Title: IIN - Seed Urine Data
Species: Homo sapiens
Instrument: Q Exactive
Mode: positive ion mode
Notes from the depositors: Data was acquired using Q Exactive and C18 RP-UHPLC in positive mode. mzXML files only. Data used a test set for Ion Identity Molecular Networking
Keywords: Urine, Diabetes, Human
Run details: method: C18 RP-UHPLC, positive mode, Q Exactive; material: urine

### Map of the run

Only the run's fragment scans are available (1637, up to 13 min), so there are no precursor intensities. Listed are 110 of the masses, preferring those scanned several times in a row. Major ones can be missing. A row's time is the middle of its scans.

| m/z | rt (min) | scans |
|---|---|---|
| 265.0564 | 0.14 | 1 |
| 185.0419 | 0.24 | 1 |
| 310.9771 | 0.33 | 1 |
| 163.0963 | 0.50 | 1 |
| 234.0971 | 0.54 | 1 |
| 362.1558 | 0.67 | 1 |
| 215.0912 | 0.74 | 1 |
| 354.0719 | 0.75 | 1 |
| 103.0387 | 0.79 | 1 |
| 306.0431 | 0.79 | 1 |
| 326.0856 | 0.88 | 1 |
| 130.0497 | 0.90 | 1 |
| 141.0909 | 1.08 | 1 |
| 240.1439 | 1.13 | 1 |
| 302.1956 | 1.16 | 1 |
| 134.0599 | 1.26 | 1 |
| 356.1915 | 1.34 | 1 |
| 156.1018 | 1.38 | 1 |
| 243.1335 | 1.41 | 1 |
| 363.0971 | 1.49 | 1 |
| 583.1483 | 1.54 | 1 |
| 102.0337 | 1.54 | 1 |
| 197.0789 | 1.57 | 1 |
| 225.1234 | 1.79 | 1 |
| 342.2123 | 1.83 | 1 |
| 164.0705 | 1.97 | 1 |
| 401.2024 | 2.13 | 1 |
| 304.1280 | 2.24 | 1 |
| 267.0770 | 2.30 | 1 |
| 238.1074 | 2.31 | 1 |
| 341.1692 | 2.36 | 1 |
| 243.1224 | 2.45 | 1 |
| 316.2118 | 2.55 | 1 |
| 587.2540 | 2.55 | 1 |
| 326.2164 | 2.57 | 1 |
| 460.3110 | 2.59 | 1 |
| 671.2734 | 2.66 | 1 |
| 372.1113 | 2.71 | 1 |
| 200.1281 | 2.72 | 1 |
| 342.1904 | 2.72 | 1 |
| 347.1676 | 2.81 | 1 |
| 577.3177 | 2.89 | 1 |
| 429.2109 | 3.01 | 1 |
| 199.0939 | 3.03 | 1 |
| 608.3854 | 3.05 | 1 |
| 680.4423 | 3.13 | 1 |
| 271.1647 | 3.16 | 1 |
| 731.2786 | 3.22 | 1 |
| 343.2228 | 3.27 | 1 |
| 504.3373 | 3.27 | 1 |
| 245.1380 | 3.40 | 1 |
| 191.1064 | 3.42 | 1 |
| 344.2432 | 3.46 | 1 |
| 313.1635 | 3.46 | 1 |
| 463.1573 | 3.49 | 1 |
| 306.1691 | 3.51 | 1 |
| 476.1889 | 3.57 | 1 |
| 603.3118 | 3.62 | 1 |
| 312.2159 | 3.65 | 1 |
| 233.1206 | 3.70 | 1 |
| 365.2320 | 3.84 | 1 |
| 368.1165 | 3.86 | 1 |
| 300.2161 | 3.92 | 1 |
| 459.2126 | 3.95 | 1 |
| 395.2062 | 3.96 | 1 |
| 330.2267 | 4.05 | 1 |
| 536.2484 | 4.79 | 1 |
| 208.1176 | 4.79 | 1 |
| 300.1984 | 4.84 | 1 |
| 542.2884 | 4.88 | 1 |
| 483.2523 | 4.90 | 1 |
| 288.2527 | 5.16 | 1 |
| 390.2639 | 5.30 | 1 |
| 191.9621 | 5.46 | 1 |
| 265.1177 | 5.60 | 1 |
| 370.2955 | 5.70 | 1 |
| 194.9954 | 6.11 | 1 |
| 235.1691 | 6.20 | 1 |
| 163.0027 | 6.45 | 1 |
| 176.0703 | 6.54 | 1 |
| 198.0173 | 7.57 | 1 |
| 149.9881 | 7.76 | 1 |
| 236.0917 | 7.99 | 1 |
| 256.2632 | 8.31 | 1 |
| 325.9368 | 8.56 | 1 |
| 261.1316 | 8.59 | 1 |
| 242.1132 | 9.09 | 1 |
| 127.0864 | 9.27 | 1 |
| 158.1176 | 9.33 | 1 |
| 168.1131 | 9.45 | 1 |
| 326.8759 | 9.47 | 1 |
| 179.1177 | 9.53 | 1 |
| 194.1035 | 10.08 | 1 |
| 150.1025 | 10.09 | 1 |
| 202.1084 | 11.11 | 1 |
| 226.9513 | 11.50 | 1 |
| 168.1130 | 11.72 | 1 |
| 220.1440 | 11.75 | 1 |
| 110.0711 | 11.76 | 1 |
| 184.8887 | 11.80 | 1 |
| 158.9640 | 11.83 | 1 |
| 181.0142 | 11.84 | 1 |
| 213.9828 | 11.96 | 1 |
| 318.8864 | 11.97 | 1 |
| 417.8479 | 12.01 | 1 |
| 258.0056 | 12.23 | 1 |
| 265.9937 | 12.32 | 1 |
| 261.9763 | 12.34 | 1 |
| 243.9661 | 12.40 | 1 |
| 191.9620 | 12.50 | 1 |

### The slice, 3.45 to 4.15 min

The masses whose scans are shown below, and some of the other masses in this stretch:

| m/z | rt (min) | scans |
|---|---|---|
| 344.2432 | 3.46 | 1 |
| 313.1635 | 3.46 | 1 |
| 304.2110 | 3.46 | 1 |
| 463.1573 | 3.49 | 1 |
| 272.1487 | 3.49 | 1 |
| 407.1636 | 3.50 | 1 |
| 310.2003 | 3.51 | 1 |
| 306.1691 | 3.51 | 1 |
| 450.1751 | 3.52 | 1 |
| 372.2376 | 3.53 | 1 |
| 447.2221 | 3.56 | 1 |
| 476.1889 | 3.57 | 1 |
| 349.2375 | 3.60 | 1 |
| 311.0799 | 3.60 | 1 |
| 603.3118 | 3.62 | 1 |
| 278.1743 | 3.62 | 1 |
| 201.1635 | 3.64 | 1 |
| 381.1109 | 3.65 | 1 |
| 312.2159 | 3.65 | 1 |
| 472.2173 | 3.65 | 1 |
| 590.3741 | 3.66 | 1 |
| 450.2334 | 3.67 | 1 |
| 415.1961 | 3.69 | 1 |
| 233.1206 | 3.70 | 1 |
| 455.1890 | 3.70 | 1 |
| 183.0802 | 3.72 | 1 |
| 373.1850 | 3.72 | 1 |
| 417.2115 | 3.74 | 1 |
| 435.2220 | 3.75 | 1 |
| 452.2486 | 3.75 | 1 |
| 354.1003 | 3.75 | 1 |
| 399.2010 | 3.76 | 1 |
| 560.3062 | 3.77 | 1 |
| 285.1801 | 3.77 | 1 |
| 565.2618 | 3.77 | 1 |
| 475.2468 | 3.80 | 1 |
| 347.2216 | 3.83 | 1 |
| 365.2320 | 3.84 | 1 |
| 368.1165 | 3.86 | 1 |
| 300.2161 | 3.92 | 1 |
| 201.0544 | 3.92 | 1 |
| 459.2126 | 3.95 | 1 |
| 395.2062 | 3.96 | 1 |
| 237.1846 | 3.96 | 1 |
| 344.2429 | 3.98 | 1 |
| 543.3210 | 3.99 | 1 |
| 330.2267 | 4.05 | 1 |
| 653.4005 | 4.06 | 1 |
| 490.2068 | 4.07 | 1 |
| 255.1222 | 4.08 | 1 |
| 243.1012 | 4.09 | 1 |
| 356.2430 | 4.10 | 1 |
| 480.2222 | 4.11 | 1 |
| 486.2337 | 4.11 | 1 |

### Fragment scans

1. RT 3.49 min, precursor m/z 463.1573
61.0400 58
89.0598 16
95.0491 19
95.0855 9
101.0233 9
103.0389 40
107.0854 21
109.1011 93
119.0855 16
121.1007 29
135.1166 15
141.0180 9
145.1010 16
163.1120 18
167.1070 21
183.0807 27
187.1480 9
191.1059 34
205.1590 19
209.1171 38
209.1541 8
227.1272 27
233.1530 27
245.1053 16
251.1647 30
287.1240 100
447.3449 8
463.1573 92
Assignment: Ion C21H28NaO10+, likely [M+Na]+ of C21H28O10; structure open. Confidence 0.92.
Peak formulas, by exact mass: 463.1573 = C21H28NaO10+ (precursor); 287.1240 = C15H20NaO4+; 251.1647 = C15H23O3+; 233.1530 = C15H21O2+; 227.1272 = C12H19O4+; 209.1541 = C13H21O2+; 209.1171 = C12H17O3+; 205.1590 = C14H21O+; 191.1059 = C12H15O2+; 187.1480 = C14H19+; 183.0807 = C13H11O+; 167.1070 = C10H15O2+; 163.1120 = C11H15O+; 145.1010 = C11H13+; 141.0180 = C6H5O4+; 135.1166 = C10H15+; 121.1007 = C9H13+; 119.0855 = C9H11+; 109.1011 = C8H13+; 107.0854 = C8H11+; 103.0389 = C4H7O3+; 101.0233 = C4H5O3+; 95.0855 = C7H11+; 95.0491 = C6H7O+; 89.0598 = C4H9O2+

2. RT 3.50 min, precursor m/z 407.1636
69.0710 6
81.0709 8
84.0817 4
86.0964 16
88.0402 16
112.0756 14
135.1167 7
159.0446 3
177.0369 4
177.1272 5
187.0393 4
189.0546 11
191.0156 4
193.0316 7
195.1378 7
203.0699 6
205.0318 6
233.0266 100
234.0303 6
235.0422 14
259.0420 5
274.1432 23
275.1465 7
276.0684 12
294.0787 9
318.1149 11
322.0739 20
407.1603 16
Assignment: Ion C20H27N2O5S+, likely [M+H]+ of C20H26N2O5S; structure open. Confidence 0.88. Likely class: Carboxylic acids and derivatives. This scan alone may not settle the call.
Peak formulas, by exact mass: 407.1603 = C20H27N2O5S+ (precursor); 322.0739 = C15H16NO5S+ (loss of C5H11N); 318.1149 = C17H20NO3S+ (loss of C3H7NO2); 294.0787 = C14H16NO4S+; 276.0684 = C14H14NO3S+; 274.1432 = C16H20NO3+; 259.0420 = C14H11O3S+; 235.0422 = C12H11O3S+; 233.0266 = C12H9O3S+; 205.0318 = C11H9O2S+; 203.0699 = C12H11O3+; 195.1378 = C12H19O2+; 193.0316 = C10H9O2S+; 189.0546 = C11H9O3+; 177.1272 = C12H17O+; 135.1167 = C10H15+; 112.0756 = C6H10NO+; 88.0402 = C3H6NO2+; 86.0964 = C5H12N+; 84.0817 = C5H10N+

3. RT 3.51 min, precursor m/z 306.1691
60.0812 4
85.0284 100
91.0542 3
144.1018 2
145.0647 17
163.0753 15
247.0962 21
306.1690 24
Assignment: Ion formula C17H24NO4+; adduct and structure open. Confidence 1.00.
Peak formulas, by exact mass: 306.1690 = C17H24NO4+ (precursor); 247.0962 = C14H15O4+ (loss of C3H9N); 163.0753 = C10H11O2+; 145.0647 = C10H9O+; 85.0284 = C4H5O2+; 60.0812 = C3H10N+

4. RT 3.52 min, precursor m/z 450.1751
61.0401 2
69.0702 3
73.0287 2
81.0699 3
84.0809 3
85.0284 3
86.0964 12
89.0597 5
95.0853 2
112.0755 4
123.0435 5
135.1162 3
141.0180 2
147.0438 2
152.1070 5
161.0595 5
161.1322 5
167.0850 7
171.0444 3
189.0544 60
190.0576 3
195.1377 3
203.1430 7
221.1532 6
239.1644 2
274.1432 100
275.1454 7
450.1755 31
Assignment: Ion C22H28NO9+, likely [M+H]+ of C22H27NO9; structure open. Confidence 0.96.
Ranked candidates for C22H27NO9 [M+H]+: O=C(O)C1OC(Oc2cc(C=CC=CC(=O)N3CCCCC3)ccc2O)C(O)C(O)C1O 0.19; O=C(O)C1OC(Oc2ccc(C=CC=CC(=O)N3CCCCC3)cc2O)C(O)C(O)C1O (in silico) 0.07; other 0.74
Peak formulas, by exact mass: 450.1755 = C22H28NO9+ (precursor); 274.1432 = C16H20NO3+; 221.1532 = C14H21O2+; 203.1430 = C14H19O+; 189.0544 = C11H9O3+; 167.0850 = C13H11+; 161.1322 = C12H17+; 161.0595 = C10H9O2+; 152.1070 = C9H14NO+; 123.0435 = C7H7O2+; 89.0597 = C4H9O2+; 86.0964 = C5H12N+

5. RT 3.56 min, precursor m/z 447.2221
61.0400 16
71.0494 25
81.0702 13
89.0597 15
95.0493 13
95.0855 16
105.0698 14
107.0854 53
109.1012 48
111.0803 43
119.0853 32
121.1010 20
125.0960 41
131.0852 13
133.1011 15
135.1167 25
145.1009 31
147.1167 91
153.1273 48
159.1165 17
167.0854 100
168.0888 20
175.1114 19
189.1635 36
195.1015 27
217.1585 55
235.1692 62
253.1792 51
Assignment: Ion formula C21H35O10+; adduct and structure open. Confidence 0.98.
Peak formulas, by exact mass: 253.1792 = C15H25O3+; 235.1692 = C15H23O2+; 217.1585 = C15H21O+; 195.1015 = C11H15O3+; 189.1635 = C14H21+; 175.1114 = C12H15O+; 167.0854 = C13H11+; 159.1165 = C12H15+; 153.1273 = C10H17O+; 147.1167 = C11H15+; 145.1009 = C11H13+; 135.1167 = C10H15+; 133.1011 = C10H13+; 131.0852 = C10H11+; 125.0960 = C8H13O+; 121.1010 = C9H13+; 119.0853 = C9H11+; 111.0803 = C7H11O+; 109.1012 = C8H13+; 107.0854 = C8H11+; 105.0698 = C8H9+; 95.0855 = C7H11+; 95.0493 = C6H7O+; 89.0597 = C4H9O2+; 81.0702 = C6H9+; 71.0494 = C4H7O+

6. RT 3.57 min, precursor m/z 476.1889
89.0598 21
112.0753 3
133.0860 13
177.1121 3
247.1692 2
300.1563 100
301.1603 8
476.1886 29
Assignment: Ion C22H31NNaO9+, likely [M+Na]+ of C22H31NO9; structure open. This ion alone may not settle the call. Confidence 0.85.
Peak formulas, by exact mass: 476.1886 = C22H31NNaO9+ (precursor); 300.1563 = C16H23NNaO3+; 133.0860 = C6H13O3+; 89.0598 = C4H9O2+

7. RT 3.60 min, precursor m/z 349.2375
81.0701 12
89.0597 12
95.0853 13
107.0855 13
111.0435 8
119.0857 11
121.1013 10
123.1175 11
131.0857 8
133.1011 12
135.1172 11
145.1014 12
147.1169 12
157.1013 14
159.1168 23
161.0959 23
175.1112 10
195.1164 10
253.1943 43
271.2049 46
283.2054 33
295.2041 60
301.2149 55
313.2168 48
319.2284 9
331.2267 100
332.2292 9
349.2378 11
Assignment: Ion formula C21H33O4+; adduct and structure open. Confidence 1.00.
Peak formulas, by exact mass: 349.2378 = C21H33O4+ (precursor); 331.2267 = C21H31O3+ (loss of H2O); 313.2168 = C21H29O2+ (loss of 2 H2O); 301.2149 = C20H29O2+ (loss of CH4O2); 295.2041 = C21H27O+ (loss of 3 H2O); 283.2054 = C20H27O+; 271.2049 = C19H27O+ (loss of C2H6O3); 253.1943 = C19H25+; 175.1112 = C12H15O+; 161.0959 = C11H13O+; 159.1168 = C12H15+; 157.1013 = C12H13+; 147.1169 = C11H15+; 145.1014 = C11H13+; 135.1172 = C10H15+; 133.1011 = C10H13+; 131.0857 = C10H11+; 123.1175 = C9H15+; 121.1013 = C9H13+; 119.0857 = C9H11+; 111.0435 = C6H7O2+; 107.0855 = C8H11+; 95.0853 = C7H11+; 81.0701 = C6H9+

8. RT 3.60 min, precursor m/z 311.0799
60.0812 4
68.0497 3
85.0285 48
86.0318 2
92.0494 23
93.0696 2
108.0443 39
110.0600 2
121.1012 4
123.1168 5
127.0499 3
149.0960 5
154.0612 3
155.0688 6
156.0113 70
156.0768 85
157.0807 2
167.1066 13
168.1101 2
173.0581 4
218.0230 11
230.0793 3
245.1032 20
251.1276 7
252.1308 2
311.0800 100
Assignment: Formula C12H14N4O4S, ion [M+H]+. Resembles Sulfadimethoxine (COc1cc(NS(=O)(=O)c2ccc(N)cc2)nc(OC)n1) but not peak for peak; possibly an isomer. Could also be Sulfadoxine (COc1ncnc(NS(=O)(=O)c2ccc(N)cc2)c1OC). (Benzene and substituted derivatives).
Peak formulas, by exact mass: 311.0800 = C12H15N4O4S+ (precursor); 245.1032 = C12H13N4O2+ (loss of H2O2S); 218.0230 = C6H8N3O4S+ (loss of C6H7N); 156.0768 = C6H10N3O2+; 156.0113 = C6H6NO2S+; 154.0612 = C6H8N3O2+; 127.0499 = C5H7N2O2+; 110.0600 = C6H8NO+; 108.0443 = C6H6NO+; 92.0494 = C6H6N+

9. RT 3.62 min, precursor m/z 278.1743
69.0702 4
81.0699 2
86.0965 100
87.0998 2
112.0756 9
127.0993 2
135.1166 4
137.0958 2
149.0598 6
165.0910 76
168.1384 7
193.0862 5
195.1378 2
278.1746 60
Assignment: Ion C16H24NO3+, likely [M+H]+ of C16H23NO3; structure open. Confidence 0.76.
Peak formulas, by exact mass: 278.1746 = C16H24NO3+ (precursor); 193.0862 = C11H13O3+ (loss of C5H11N); 168.1384 = C10H18NO+; 165.0910 = C10H13O2+; 149.0598 = C9H9O2+; 135.1166 = C10H15+; 112.0756 = C6H10NO+; 86.0965 = C5H12N+

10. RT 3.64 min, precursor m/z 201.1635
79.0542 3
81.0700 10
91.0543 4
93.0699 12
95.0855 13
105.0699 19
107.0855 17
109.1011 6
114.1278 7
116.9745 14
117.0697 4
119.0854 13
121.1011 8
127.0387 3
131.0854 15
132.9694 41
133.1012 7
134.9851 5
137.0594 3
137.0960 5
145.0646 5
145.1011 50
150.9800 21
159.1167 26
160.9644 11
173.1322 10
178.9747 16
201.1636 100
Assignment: Ion formula C15H21+; adduct and structure open. Confidence 0.98.
Peak formulas, by exact mass: 201.1636 = C15H21+ (precursor); 173.1322 = C13H17+ (loss of C2H4); 159.1167 = C12H15+ (loss of C3H6); 145.1011 = C11H13+ (loss of C4H8); 133.1012 = C10H13+ (loss of C5H8); 131.0854 = C10H11+ (loss of C5H10); 121.1011 = C9H13+ (loss of C6H8); 119.0854 = C9H11+ (loss of C6H10); 117.0697 = C9H9+ (loss of C6H12); 109.1011 = C8H13+ (loss of C7H8); 107.0855 = C8H11+ (loss of C7H10); 105.0699 = C8H9+ (loss of C7H12); 95.0855 = C7H11+; 93.0699 = C7H9+; 91.0543 = C7H7+; 81.0700 = C6H9+; 79.0542 = C6H7+

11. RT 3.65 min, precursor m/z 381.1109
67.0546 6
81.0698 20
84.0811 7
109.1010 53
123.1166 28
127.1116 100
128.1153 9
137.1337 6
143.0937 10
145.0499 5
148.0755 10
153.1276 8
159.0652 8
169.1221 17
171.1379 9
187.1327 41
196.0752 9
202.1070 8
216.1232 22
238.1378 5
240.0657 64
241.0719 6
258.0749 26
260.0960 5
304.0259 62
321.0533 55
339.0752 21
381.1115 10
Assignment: Ion C17H21N2O6S+, likely [M+H]+ of C17H20N2O6S; structure open. Confidence 0.75. Likely class: Benzene and substituted derivatives.
Ranked candidates for C17H20N2O6S [M+H]+: 3-(3-hydroxybutylamino)-4-phenoxy-5-sulfamoylbenzoic acid, CC(O)CCNc1cc(C(=O)O)cc(S(N)(=O)=O)c1Oc1ccccc1 0.39; other 0.61
Peak formulas, by exact mass: 381.1115 = C17H21N2O6S+ (precursor); 321.0533 = C14H13N2O5S+ (loss of C3H8O); 304.0259 = C14H10NO5S+; 260.0960 = C11H18NO4S+; 258.0749 = C14H12NO4+; 240.0657 = C14H10NO3+; 202.1070 = C9H16NO4+; 196.0752 = C13H10NO+; 169.1221 = C10H17O2+; 159.0652 = C7H11O4+; 153.1276 = C10H17O+; 148.0755 = C9H10NO+; 145.0499 = C6H9O4+; 127.1116 = C8H15O+; 123.1166 = C9H15+; 109.1010 = C8H13+; 84.0811 = C5H10N+; 81.0698 = C6H9+; 67.0546 = C5H7+

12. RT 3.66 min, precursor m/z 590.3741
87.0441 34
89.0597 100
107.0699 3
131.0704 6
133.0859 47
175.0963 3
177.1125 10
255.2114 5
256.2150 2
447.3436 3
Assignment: Ion C26H56NO13+, likely [M+NH4]+ of C26H52O13; structure open. Confidence 0.94.
Ranked candidates: CC(C)(C)OC(=O)COCCOCCOCCOCCOCCOCCOCCOCCOCCOCCO as [M+NH4]+ 0.19; NCCOCCOCCOCCOCCOCCOCCOCCOCCOCCOCCOCCOCCO as [M+H]+ 0.07; CCOCCOCCOCCOCCOCCOCCOCCOCCOCCOCCOCCC(=O)OC as [M+NH4]+ 0.05; OCCOCCOCCOCCOCCOCCNCCOCCOCCOCCOCCOCCOCCO as [M+H]+ 0.04; C1COCCOCCOCCOCCOCCOCCOCCOCCOCCOCCOCCOCCO1 as [M+NH4]+ 0.04; other 0.61
Peak formulas, by exact mass: 255.2114 = C19H27+; 177.1125 = C8H17O4+; 133.0859 = C6H13O3+; 131.0704 = C6H11O3+; 89.0597 = C4H9O2+; 87.0441 = C4H7O2+

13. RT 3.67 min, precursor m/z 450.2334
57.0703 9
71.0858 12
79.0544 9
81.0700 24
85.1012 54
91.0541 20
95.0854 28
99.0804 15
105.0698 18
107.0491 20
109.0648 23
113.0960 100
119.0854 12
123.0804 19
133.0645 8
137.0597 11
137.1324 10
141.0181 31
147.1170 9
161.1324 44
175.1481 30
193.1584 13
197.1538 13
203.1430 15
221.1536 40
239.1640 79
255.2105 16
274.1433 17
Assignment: Ion C20H36NO10+, likely [M+NH4]+ of C20H32O10; structure open. Confidence 0.93.
Peak formulas, by exact mass: 255.2105 = C19H27+; 239.1640 = C14H23O3+; 221.1536 = C14H21O2+; 203.1430 = C14H19O+; 197.1538 = C12H21O2+; 193.1584 = C13H21O+; 175.1481 = C13H19+; 161.1324 = C12H17+; 147.1170 = C11H15+; 141.0181 = C6H5O4+; 137.1324 = C10H17+; 137.0597 = C8H9O2+; 133.0645 = C9H9O+; 123.0804 = C8H11O+; 119.0854 = C9H11+; 113.0960 = C7H13O+; 109.0648 = C7H9O+; 107.0491 = C7H7O+; 105.0698 = C8H9+; 99.0804 = C6H11O+; 95.0854 = C7H11+; 91.0541 = C7H7+; 85.1012 = C6H13+; 81.0700 = C6H9+; 79.0544 = C6H7+; 71.0858 = C5H11+; 57.0703 = C4H9+

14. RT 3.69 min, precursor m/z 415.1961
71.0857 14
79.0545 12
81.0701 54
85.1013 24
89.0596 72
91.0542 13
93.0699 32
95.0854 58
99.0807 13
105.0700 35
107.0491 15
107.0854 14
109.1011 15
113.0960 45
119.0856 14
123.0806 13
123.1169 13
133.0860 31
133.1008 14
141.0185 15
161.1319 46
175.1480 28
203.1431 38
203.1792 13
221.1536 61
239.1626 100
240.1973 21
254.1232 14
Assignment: Appears at about the same time as scan 13, and the two masses fit one molecule, C20H32O10, as [M+NH4]+ there and [M+H-H2O]+ here. That would make the ion C20H31O9+.
Peak formulas, by exact mass: 221.1536 = C14H21O2+; 203.1792 = C15H23+; 203.1431 = C14H19O+; 175.1480 = C13H19+; 161.1319 = C12H17+; 141.0185 = C6H5O4+; 133.1008 = C10H13+; 133.0860 = C6H13O3+; 123.1169 = C9H15+; 123.0806 = C8H11O+; 119.0856 = C9H11+; 113.0960 = C7H13O+; 109.1011 = C8H13+; 107.0854 = C8H11+; 107.0491 = C7H7O+; 105.0700 = C8H9+; 99.0807 = C6H11O+; 95.0854 = C7H11+; 93.0699 = C7H9+; 91.0542 = C7H7+; 89.0596 = C4H9O2+; 85.1013 = C6H13+; 81.0701 = C6H9+; 79.0545 = C6H7+; 71.0857 = C5H11+

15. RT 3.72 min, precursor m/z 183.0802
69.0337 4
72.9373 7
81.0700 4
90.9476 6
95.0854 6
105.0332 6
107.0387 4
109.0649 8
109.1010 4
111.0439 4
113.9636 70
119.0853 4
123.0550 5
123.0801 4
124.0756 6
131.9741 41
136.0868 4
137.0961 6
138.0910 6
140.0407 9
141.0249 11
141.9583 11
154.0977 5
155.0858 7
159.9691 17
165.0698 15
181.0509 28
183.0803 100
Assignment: Best ion formula, uncertain: C13H11O+. This spectrum alone may not be enough to confirm it.

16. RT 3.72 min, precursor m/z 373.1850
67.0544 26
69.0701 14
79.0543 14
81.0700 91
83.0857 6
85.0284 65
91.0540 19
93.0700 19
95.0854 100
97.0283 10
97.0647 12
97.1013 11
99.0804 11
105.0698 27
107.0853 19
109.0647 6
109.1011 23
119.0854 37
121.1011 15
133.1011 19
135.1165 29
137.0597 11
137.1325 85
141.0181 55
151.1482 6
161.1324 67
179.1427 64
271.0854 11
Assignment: Best ion formula, uncertain: C18H29O8+. Confidence 0.62.
Peak formulas, by exact mass: 179.1427 = C12H19O+; 161.1324 = C12H17+; 151.1482 = C11H19+; 141.0181 = C6H5O4+; 137.1325 = C10H17+; 137.0597 = C8H9O2+; 135.1165 = C10H15+; 133.1011 = C10H13+; 121.1011 = C9H13+; 119.0854 = C9H11+; 109.1011 = C8H13+; 109.0647 = C7H9O+; 107.0853 = C8H11+; 105.0698 = C8H9+; 99.0804 = C6H11O+; 97.1013 = C7H13+; 97.0647 = C6H9O+; 97.0283 = C5H5O2+; 95.0854 = C7H11+; 93.0700 = C7H9+; 91.0540 = C7H7+; 85.0284 = C4H5O2+; 83.0857 = C6H11+; 81.0700 = C6H9+; 79.0543 = C6H7+; 69.0701 = C5H9+; 67.0544 = C5H7+

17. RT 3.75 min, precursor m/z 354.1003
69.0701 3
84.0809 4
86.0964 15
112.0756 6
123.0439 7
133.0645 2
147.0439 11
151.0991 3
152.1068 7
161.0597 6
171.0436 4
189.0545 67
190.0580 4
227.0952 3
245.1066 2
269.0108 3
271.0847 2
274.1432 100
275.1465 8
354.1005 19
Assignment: Ion C16H20NO6S+, likely [M+H]+ of C16H19NO6S; structure open. Confidence 0.98.
Ranked candidates for C16H19NO6S [M+H]+: O=C(C=CC=Cc1ccc(O)c(OS(=O)(=O)O)c1)N1CCCCC1 (in silico) 0.08; O=C(C=CC=Cc1ccc(OS(=O)(=O)O)c(O)c1)N1CCCCC1 (in silico) 0.07; other 0.85
Peak formulas, by exact mass: 354.1005 = C16H20NO6S+ (precursor); 274.1432 = C16H20NO3+ (loss of SO3); 189.0545 = C11H9O3+; 161.0597 = C10H9O2+; 152.1068 = C9H14NO+; 147.0439 = C9H7O2+; 123.0439 = C7H7O2+; 112.0756 = C6H10NO+; 86.0964 = C5H12N+

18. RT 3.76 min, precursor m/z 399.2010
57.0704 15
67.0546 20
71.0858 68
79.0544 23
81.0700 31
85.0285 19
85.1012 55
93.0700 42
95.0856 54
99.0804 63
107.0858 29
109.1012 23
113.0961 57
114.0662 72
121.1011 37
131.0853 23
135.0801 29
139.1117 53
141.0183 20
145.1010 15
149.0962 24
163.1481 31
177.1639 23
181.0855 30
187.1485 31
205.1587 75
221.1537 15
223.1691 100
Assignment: Ion formula C20H31O8+; adduct and structure open. Confidence 0.93.
Peak formulas, by exact mass: 223.1691 = C14H23O2+; 221.1537 = C14H21O2+; 205.1587 = C14H21O+; 187.1485 = C14H19+; 181.0855 = C10H13O3+; 177.1639 = C13H21+; 163.1481 = C12H19+; 149.0962 = C10H13O+; 145.1010 = C11H13+; 141.0183 = C6H5O4+; 139.1117 = C9H15O+; 135.0801 = C9H11O+; 131.0853 = C10H11+; 121.1011 = C9H13+; 113.0961 = C7H13O+; 109.1012 = C8H13+; 107.0858 = C8H11+; 99.0804 = C6H11O+; 95.0856 = C7H11+; 93.0700 = C7H9+; 85.1012 = C6H13+; 85.0285 = C4H5O2+; 81.0700 = C6H9+; 79.0544 = C6H7+; 71.0858 = C5H11+; 67.0546 = C5H7+; 57.0704 = C4H9+

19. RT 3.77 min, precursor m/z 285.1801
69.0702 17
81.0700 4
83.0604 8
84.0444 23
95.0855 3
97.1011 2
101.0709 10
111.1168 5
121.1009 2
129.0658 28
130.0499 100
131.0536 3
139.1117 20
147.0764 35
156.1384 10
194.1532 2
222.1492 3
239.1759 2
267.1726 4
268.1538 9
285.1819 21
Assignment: Ion formula C14H25N2O4+; adduct and structure open. Confidence 1.00. Likely class: Carboxylic acids and derivatives.
Peak formulas, by exact mass: 285.1819 = C14H25N2O4+ (precursor); 268.1538 = C14H22NO4+ (loss of NH3); 156.1384 = C9H18NO+; 147.0764 = C5H11N2O3+; 139.1117 = C9H15O+; 130.0499 = C5H8NO3+; 129.0658 = C5H9N2O2+; 111.1168 = C8H15+; 101.0709 = C4H9N2O+; 84.0444 = C4H6NO+; 83.0604 = C4H7N2+; 69.0702 = C5H9+

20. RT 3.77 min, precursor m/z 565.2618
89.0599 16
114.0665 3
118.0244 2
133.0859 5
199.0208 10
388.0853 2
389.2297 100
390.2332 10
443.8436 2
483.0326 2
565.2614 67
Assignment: Ion C27H42NaO11+, likely [M+Na]+ of C27H42O11; structure open. Confidence 0.96. Likely class: Steroids and steroid derivatives.
Ranked candidates for C27H42O11 [M+Na]+: Cortolone-3-glucuronide, CC12CC(OC3OC(C(=O)O)C(O)C(O)C3O)CCC1CCC1C2C(=O)CC2(C)C1CCC2(O)C(O)CO 0.21; CC12CCC(O)CC1CCC1C2C(O)CC2(C)C1CCC2(O)C(=O)COC1OC(C(=O)O)C(O)C(O)C1O 0.11; CC12CCC(OC3OC(C(=O)O)C(O)C(O)C3O)CC1CCC1C2C(O)CC2(C)C1CCC2(O)C(=O)CO 0.08; CC12CC(=O)C(OC3OC(C(=O)O)C(O)C(O)C3O)CC1CCC1C2C(O)CC2(C)C1CCC2(O)CCO 0.05; other 0.55
Peak formulas, by exact mass: 565.2614 = C27H42NaO11+ (precursor); 389.2297 = C21H34NaO5+; 199.0208 = C6H8NaO6+; 133.0859 = C6H13O3+; 89.0599 = C4H9O2+

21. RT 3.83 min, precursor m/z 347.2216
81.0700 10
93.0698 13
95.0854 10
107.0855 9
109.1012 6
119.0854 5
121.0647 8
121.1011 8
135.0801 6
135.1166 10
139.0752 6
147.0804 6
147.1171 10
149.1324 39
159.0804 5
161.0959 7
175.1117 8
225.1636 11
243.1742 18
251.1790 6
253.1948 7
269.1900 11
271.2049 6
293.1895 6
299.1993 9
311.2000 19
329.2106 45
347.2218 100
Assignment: Ion formula C21H31O4+; adduct and structure open. Confidence 1.00. Likely class: Steroids and steroid derivatives.
Peak formulas, by exact mass: 347.2218 = C21H31O4+ (precursor); 329.2106 = C21H29O3+ (loss of H2O); 311.2000 = C21H27O2+ (loss of 2 H2O); 299.1993 = C20H27O2+ (loss of CH4O2); 293.1895 = C21H25O+ (loss of 3 H2O); 271.2049 = C19H27O+ (loss of C2H4O3); 269.1900 = C19H25O+ (loss of C2H6O3); 253.1948 = C19H25+ (loss of C2H6O4); 251.1790 = C19H23+; 243.1742 = C17H23O+; 225.1636 = C17H21+; 175.1117 = C12H15O+; 161.0959 = C11H13O+; 159.0804 = C11H11O+; 149.1324 = C11H17+; 147.1171 = C11H15+; 147.0804 = C10H11O+; 139.0752 = C8H11O2+; 135.1166 = C10H15+; 135.0801 = C9H11O+; 121.1011 = C9H13+; 121.0647 = C8H9O+; 119.0854 = C9H11+; 109.1012 = C8H13+; 107.0855 = C8H11+; 95.0854 = C7H11+; 93.0698 = C7H9+; 81.0700 = C6H9+

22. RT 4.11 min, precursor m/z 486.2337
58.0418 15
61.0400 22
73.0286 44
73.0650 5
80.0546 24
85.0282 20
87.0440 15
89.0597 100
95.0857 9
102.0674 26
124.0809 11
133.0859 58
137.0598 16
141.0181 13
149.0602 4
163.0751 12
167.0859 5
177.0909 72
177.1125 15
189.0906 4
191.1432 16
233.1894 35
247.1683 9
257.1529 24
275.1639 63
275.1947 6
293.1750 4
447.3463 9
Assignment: Ion C23H36NO10+, likely [M+NH4]+ of C23H32O10; structure open. This scan alone may not settle the call. Confidence 0.85.
Peak formulas, by exact mass: 293.1750 = C17H25O4+; 275.1639 = C17H23O3+; 257.1529 = C17H21O2+; 247.1683 = C16H23O2+; 233.1894 = C16H25O+; 191.1432 = C13H19O+; 189.0906 = C12H13O2+; 177.1125 = C8H17O4+; 177.0909 = C11H13O2+; 167.0859 = C13H11+; 163.0751 = C10H11O2+; 141.0181 = C6H5O4+; 137.0598 = C8H9O2+; 133.0859 = C6H13O3+; 95.0857 = C7H11+; 89.0597 = C4H9O2+; 87.0440 = C4H7O2+; 85.0282 = C4H5O2+; 73.0650 = C4H9O+; 73.0286 = C3H5O2+

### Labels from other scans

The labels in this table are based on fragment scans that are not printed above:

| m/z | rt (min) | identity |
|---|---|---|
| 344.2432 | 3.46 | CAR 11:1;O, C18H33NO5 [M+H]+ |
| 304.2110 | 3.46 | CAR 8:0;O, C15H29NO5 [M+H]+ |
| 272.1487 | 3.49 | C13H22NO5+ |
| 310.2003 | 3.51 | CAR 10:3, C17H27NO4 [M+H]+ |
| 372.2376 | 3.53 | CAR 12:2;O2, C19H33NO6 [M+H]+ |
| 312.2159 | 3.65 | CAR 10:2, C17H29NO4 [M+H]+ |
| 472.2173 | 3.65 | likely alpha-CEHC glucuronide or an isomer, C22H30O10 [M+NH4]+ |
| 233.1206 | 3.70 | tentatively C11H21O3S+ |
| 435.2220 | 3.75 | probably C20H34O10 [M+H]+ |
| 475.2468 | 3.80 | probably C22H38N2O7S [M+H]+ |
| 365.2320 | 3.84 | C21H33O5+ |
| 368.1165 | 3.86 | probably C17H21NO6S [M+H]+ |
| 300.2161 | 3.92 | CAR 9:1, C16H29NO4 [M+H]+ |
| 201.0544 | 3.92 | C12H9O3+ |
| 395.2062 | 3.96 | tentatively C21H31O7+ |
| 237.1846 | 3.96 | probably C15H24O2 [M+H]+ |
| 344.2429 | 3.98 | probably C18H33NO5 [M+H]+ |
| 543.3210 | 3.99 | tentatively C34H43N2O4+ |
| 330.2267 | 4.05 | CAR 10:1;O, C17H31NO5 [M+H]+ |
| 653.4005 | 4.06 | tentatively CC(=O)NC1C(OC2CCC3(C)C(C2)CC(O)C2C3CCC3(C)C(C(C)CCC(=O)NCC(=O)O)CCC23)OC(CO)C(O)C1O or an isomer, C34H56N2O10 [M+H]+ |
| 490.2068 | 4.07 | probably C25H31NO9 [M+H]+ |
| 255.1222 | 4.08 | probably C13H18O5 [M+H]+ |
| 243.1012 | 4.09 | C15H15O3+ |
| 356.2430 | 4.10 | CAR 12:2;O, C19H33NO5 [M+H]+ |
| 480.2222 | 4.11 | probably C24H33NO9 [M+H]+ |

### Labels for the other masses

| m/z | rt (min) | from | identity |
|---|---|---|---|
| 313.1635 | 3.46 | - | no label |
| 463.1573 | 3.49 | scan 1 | probably C21H28O10 [M+Na]+ |
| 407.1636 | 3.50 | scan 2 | probably C20H26N2O5S [M+H]+ |
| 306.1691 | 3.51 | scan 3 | C17H24NO4+ |
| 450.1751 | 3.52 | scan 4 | probably C22H27NO9 [M+H]+ |
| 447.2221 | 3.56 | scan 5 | C21H35O10+ |
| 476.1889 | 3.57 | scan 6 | probably C22H31NO9 [M+Na]+ |
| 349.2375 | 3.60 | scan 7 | C21H33O4+ |
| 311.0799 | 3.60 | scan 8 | tentatively Sulfadimethoxine or an isomer, C12H14N4O4S [M+H]+, often an added standard |
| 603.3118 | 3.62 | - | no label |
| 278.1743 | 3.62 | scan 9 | probably C16H23NO3 [M+H]+ |
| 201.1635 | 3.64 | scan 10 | C15H21+ |
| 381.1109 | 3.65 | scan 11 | probably C17H20N2O6S [M+H]+ |
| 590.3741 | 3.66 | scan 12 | probably C26H52O13 [M+NH4]+ |
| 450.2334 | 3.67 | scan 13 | probably C20H32O10 [M+NH4]+ |
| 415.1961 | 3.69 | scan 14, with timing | probably [M+H-H2O]+ of the molecule that gives 450.2334 (C20H32O10) |
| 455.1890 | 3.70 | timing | probably [M+Na]+ of the molecule that gives 450.2334 (C20H32O10) |
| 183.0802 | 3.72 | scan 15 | tentatively C13H11O+ |
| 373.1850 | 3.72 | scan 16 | tentatively C18H29O8+ |
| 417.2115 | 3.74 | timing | probably [M+H-H2O]+ of the molecule that gives 435.2220 (C20H34O10) |
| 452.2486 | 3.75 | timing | probably [M+NH4]+ of the molecule that gives 435.2220 (C20H34O10) |
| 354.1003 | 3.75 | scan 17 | probably C16H19NO6S [M+H]+ |
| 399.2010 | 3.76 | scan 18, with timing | probably [M+H-2H2O]+ of the molecule that gives 435.2220 (C20H34O10) |
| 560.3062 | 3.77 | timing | probably [M+NH4]+ of the molecule that gives 565.2618 (C27H42O11) |
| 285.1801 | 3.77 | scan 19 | C14H25N2O4+ |
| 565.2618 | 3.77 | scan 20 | probably C27H42O11 [M+Na]+ |
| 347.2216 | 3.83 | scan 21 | C21H31O4+ |
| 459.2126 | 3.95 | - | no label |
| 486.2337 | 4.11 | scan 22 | probably C23H32O10 [M+NH4]+ |

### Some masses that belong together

- At 3.67 min, 3 masses probably come from one molecule, C20H32O10: 450.2334 [M+NH4]+, 455.1890 [M+Na]+ and 415.1961 [M+H-H2O]+.
- At 3.75 min, 4 masses probably come from one molecule, C20H34O10: 435.2220 [M+H]+, 452.2486 [M+NH4]+, 417.2115 [M+H-H2O]+ and 399.2010 [M+H-2H2O]+.
- At 3.77 min, 2 masses probably come from one molecule, C27H42O11: 565.2618 [M+Na]+ and 560.3062 [M+NH4]+.